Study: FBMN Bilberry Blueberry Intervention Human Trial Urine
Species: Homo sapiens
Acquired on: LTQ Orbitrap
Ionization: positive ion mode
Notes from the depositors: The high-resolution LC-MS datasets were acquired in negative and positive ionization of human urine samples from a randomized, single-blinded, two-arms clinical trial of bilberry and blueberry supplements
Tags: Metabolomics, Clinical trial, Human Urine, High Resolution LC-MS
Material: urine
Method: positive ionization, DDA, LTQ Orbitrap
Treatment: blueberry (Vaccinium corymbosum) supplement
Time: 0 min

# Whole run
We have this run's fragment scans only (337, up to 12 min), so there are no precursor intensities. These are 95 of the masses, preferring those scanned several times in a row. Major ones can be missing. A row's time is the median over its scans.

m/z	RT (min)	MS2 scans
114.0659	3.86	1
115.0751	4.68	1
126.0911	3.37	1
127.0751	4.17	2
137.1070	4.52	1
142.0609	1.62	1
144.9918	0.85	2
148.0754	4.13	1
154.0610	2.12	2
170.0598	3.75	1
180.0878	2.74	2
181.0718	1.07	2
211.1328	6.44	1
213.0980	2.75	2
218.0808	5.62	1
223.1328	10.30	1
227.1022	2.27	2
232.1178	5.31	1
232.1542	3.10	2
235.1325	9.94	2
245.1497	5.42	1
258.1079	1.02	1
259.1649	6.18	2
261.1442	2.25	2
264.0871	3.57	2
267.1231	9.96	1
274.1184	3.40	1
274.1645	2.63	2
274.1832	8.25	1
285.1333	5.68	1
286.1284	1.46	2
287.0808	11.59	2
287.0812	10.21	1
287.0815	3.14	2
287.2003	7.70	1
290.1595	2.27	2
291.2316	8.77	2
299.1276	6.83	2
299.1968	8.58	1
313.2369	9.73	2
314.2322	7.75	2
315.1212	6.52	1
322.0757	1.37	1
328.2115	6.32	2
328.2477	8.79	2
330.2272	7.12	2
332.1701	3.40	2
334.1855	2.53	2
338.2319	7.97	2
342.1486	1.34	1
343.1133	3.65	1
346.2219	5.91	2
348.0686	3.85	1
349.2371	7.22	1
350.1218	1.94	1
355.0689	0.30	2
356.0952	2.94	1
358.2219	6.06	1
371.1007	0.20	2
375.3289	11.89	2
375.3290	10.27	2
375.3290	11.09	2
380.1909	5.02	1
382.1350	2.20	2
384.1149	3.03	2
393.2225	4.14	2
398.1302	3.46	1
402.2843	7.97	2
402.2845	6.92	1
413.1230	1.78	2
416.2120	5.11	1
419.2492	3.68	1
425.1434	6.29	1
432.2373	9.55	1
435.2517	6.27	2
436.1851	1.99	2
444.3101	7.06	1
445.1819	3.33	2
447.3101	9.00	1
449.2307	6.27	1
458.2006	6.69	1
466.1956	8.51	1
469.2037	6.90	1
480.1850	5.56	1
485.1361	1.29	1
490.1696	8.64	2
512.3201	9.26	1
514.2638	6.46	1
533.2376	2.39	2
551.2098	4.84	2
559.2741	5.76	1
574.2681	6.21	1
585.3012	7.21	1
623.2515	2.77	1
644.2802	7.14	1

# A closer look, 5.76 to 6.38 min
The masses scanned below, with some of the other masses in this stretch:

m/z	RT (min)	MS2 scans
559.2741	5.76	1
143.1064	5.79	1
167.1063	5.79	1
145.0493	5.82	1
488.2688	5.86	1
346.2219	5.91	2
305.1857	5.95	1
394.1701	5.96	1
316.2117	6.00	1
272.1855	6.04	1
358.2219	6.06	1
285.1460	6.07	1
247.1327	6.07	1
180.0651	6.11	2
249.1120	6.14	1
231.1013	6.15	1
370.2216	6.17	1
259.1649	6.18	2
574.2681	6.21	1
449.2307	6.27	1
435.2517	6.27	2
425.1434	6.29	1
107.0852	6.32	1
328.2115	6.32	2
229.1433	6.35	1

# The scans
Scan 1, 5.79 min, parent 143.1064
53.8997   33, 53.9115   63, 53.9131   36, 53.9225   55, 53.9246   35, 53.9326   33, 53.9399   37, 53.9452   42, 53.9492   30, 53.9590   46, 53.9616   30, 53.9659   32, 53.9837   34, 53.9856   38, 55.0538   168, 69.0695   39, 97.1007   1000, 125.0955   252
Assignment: The ion is C8H15O2+.
Peak assignments:
- 55.0538 C4H7+
- 97.1007 C7H13+
- 125.0955 C8H13O+
Possible structures for C8H14O2 [M+H]+ (probability):
- CCCC1CCCC(=O)O1: 23%
- 6-ethyl-6-methyloxan-2-one, CCC1(C)CCCC(=O)O1: 7%
- none of these: 70%

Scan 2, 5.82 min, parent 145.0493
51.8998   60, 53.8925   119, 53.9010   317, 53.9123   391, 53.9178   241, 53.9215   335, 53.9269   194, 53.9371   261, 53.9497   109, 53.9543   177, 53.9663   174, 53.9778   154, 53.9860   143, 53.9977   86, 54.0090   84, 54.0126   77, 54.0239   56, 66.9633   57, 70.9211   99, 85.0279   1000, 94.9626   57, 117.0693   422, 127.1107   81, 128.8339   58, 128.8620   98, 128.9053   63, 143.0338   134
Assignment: The ion is C6H9O4+. Some main peaks are unassigned, so the spectrum may be mixed.

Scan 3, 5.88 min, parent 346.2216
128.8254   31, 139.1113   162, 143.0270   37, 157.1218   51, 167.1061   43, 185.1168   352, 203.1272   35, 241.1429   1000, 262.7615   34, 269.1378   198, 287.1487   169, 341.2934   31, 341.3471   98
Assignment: Likely formula C17H28O6 ([M+NH4]+, ion C17H32NO6+).
Peak assignments:
- 139.1113 C9H15O+
- 157.1218 C9H17O2+
- 167.1061 C10H15O2+
- 185.1168 C10H17O3+
- 241.1429 C13H21O4+
- 269.1378 C14H21O5+
- 287.1487 C14H23O6+

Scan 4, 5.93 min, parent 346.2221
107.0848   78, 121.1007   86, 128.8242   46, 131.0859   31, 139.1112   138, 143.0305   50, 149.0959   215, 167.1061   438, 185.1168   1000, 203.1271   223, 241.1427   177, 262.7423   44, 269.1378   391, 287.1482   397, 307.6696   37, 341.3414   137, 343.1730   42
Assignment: The ion is C17H32NO6+.
Peak assignments:
- 107.0848 C8H11+
- 121.1007 C9H13+
- 139.1112 C9H15O+
- 149.0959 C10H13O+
- 167.1061 C10H15O2+
- 185.1168 C10H17O3+
- 203.1271 C10H19O4+
- 241.1427 C13H21O4+
- 269.1378 C14H21O5+
- 287.1482 C14H23O6+

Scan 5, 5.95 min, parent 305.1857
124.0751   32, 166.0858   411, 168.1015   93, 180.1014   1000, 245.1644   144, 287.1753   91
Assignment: The ion is C17H25N2O3+. A better scan would help confirm this.
Peak assignments:
- 166.0858 C9H12NO2+
- 168.1015 C9H14NO2+
- 180.1014 C10H14NO2+
- 245.1644 C15H21N2O+
- 287.1753 C17H23N2O2+

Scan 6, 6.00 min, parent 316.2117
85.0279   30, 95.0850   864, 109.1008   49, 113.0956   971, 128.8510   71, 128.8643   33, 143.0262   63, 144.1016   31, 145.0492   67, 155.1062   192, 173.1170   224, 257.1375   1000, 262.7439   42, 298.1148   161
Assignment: The ion is C16H30NO5+.
Peak assignments:
- 95.0850 C7H11+
- 109.1008 C8H13+
- 113.0956 C7H13O+
- 145.0492 C6H9O4+
- 155.1062 C9H15O2+
- 173.1170 C9H17O3+
- 257.1375 C13H21O5+

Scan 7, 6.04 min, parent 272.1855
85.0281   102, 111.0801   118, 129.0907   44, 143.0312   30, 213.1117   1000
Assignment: The ion is C14H26NO4+. Class: Fatty Acyls.
Peak assignments:
- 85.0281 C4H5O2+
- 111.0801 C7H11O+
- 129.0907 C7H13O2+
- 213.1117 C11H17O4+

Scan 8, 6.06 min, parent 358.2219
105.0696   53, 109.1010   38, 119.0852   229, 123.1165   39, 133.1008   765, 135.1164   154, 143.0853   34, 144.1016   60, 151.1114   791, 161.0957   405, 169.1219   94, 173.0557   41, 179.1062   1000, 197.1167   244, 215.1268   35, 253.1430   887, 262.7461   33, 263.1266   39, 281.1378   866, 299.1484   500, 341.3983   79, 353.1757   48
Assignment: The ion is C18H32NO6+.
Peak assignments:
- 105.0696 C8H9+
- 119.0852 C9H11+
- 133.1008 C10H13+
- 135.1164 C10H15+
- 151.1114 C10H15O+
- 161.0957 C11H13O+
- 169.1219 C10H17O2+
- 179.1062 C11H15O2+
- 197.1167 C11H17O3+
- 253.1430 C14H21O4+
- 281.1378 C15H21O5+
- 299.1484 C15H23O6+

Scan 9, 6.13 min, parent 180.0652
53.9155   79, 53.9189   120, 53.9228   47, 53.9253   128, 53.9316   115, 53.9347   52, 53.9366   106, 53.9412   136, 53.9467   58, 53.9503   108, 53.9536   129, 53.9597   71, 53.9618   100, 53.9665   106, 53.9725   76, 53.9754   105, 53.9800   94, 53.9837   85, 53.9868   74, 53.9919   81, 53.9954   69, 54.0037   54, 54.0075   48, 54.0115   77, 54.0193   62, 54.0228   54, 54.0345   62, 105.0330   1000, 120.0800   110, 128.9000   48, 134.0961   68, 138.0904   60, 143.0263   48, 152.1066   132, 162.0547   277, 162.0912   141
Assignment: Tentatively Hippuric acid, O=C(O)CNC(=O)c1ccccc1 (C9H9NO3, [M+H]+).
Peak assignments:
- 54.0345 C3H4N+
- 105.0330 C7H5O+
- 162.0547 C9H8NO2+
Possible structures for C9H9NO3 [M+H]+ (probability):
- Hippuric acid, O=C(O)CNC(=O)c1ccccc1: 56%
- none of these: 44%

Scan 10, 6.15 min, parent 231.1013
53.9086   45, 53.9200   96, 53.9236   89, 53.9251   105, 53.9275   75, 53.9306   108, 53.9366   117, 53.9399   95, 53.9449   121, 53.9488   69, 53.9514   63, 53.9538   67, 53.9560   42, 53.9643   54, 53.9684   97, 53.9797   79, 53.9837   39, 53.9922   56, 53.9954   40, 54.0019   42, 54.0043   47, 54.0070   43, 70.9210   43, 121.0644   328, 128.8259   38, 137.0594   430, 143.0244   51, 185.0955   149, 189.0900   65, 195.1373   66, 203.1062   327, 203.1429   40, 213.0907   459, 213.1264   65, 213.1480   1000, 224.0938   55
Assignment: The ion is C14H15O3+.
Peak assignments:
- 121.0644 C8H9O+
- 137.0594 C8H9O2+
- 185.0955 C13H13O+
- 189.0900 C12H13O2+
- 203.1062 C13H15O2+
- 213.0907 C14H13O2+

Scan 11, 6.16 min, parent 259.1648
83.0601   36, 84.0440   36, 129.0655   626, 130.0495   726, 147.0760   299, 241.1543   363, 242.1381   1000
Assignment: [M+H]+ of C12H22N2O4; probably Gln-C7:0, CCCCCCC(=O)NC(CCC(N)=O)C(=O)O or a near isomer. Class: Carboxylic acids and derivatives.
Peak assignments:
- 129.0655 C5H9N2O2+
- 130.0495 C5H8NO3+
- 147.0760 C5H11N2O3+
- 241.1543 C12H21N2O3+
- 242.1381 C12H20NO4+
Possible structures for C12H22N2O4 [M+H]+ (probability):
- Gln-C7:0, CCCCCCC(=O)NC(CCC(N)=O)C(=O)O: 50%
- none of these: 50%

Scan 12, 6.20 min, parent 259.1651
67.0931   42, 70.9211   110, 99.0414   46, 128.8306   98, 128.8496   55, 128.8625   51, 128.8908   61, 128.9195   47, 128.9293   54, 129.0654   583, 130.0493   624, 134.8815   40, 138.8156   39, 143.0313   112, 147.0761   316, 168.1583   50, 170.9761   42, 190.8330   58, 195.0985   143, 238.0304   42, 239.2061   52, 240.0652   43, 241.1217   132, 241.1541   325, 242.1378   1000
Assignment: Neutral losses: NH3 to 242.1378, H2O to 241.1541. No formula scored well. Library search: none.

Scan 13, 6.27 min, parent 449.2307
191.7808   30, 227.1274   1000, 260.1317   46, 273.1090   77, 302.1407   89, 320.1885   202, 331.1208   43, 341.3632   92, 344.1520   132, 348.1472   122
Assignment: Neutral losses: C5H7NO3 to 320.1885. Ranked ion formulas (unconfirmed): C20H37N2O7S+, score 0.28. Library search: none.

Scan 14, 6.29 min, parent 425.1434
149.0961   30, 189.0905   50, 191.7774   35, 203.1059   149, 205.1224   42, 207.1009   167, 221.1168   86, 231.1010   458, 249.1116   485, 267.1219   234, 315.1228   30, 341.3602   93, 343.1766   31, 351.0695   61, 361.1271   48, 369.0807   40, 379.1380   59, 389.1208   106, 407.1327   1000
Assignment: The ion is C20H25O10+.
Peak assignments:
- 189.0905 C12H13O2+
- 203.1059 C13H15O2+
- 205.1224 C13H17O2+
- 207.1009 C12H15O3+
- 221.1168 C13H17O3+
- 231.1010 C14H15O3+
- 249.1116 C14H17O4+
- 267.1219 C14H19O5+
- 351.0695 C16H15O9+
- 361.1271 C19H21O7+
- 379.1380 C19H23O8+
- 389.1208 C20H21O8+
- 407.1327 C20H23O9+

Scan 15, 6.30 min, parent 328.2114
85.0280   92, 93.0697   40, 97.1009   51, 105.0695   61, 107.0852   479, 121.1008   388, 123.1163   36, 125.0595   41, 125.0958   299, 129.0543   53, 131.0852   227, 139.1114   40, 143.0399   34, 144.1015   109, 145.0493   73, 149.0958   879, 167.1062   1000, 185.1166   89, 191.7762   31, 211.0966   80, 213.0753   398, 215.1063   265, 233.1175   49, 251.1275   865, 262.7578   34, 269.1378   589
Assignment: The ion is C17H30NO5+.
Peak assignments:
- 85.0280 C4H5O2+
- 97.1009 C7H13+
- 105.0695 C8H9+
- 107.0852 C8H11+
- 121.1008 C9H13+
- 125.0595 C7H9O2+
- 125.0958 C8H13O+
- 129.0543 C6H9O3+
- 131.0852 C10H11+
- 144.1015 C7H14NO2+
- 145.0493 C6H9O4+
- 149.0958 C10H13O+
- 167.1062 C10H15O2+
- 185.1166 C10H17O3+
- 211.0966 C11H15O4+
- 213.0753 C10H13O5+
- 215.1063 C14H15O2+
- 233.1175 C14H17O3+
- 251.1275 C14H19O4+
- 269.1378 C14H21O5+

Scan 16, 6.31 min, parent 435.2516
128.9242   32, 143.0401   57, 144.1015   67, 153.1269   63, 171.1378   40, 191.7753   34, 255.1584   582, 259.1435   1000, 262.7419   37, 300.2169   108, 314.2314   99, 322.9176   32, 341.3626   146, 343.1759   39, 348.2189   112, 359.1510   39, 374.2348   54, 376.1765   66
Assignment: No formula scored well. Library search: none.

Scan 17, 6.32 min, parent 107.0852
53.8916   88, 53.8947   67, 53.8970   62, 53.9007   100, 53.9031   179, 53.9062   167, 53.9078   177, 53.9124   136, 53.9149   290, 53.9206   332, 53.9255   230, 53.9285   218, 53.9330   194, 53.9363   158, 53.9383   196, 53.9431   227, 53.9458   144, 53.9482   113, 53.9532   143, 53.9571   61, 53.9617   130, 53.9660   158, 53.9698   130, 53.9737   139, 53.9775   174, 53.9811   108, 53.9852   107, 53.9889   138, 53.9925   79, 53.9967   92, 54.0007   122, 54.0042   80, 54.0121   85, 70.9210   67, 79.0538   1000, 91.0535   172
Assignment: Best ion formula, uncertain: C8H11+. Some main peaks are unassigned, so the spectrum may be mixed.

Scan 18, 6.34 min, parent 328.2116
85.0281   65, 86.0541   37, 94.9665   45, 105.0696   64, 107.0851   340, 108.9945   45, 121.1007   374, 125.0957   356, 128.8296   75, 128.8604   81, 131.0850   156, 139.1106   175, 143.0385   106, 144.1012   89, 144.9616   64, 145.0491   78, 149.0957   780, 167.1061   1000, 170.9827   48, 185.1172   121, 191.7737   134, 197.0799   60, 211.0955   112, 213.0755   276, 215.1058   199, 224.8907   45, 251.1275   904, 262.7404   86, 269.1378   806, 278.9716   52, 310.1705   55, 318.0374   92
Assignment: The ion is C17H30NO5+.
Peak assignments:
- 85.0281 C4H5O2+
- 105.0696 C8H9+
- 107.0851 C8H11+
- 121.1007 C9H13+
- 125.0957 C8H13O+
- 131.0850 C10H11+
- 139.1106 C9H15O+
- 144.1012 C7H14NO2+
- 145.0491 C6H9O4+
- 149.0957 C10H13O+
- 167.1061 C10H15O2+
- 185.1172 C10H17O3+
- 197.0799 C10H13O4+
- 211.0955 C11H15O4+
- 213.0755 C10H13O5+
- 215.1058 C14H15O2+
- 251.1275 C14H19O4+
- 269.1378 C14H21O5+

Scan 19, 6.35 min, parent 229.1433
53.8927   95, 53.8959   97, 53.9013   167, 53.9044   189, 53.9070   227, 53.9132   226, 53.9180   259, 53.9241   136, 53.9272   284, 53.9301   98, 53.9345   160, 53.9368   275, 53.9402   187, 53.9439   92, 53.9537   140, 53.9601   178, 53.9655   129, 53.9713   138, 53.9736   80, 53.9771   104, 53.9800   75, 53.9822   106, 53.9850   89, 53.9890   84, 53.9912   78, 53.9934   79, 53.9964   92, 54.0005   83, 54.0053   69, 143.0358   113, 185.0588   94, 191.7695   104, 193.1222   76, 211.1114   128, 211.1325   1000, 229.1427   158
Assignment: The ion is C12H21O4+. Some main peaks are unassigned, so the spectrum may be mixed.

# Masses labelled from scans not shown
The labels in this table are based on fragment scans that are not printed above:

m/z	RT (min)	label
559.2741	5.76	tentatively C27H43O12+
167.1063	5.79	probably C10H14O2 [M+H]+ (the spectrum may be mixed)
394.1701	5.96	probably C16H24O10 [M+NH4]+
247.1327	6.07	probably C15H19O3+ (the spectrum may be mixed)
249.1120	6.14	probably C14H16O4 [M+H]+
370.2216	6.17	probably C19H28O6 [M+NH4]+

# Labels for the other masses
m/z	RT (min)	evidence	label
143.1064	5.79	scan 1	C8H15O2+
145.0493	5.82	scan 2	probably C6H9O4+ (the spectrum may be mixed)
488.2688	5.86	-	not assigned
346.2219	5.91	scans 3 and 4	probably C17H28O6 [M+NH4]+
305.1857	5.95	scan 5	probably C17H25N2O3+
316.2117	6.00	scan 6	C16H30NO5+
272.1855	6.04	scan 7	C14H26NO4+
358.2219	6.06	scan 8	C18H32NO6+
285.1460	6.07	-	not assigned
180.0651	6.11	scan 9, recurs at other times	tentatively Hippuric acid, C9H9NO3 [M+H]+ (perhaps background, or a peak's tail)
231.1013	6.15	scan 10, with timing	probably [M+H-H2O]+ of the molecule that gives 249.1120 (C14H16O4)
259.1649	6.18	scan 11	likely Gln-C7:0 or an isomer, C12H22N2O4 [M+H]+
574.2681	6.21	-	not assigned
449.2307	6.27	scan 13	not assigned
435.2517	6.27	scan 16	not assigned
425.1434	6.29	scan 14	C20H25O10+
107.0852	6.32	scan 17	tentatively C8H11+ (the spectrum may be mixed)
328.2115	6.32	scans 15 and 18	C17H30NO5+
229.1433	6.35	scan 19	probably C12H21O4+ (the spectrum may be mixed)

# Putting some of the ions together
- At 6.14 min, 2 masses probably come from one molecule, C14H16O4: 249.1120 [M+H]+ and 231.1013 [M+H-H2O]+.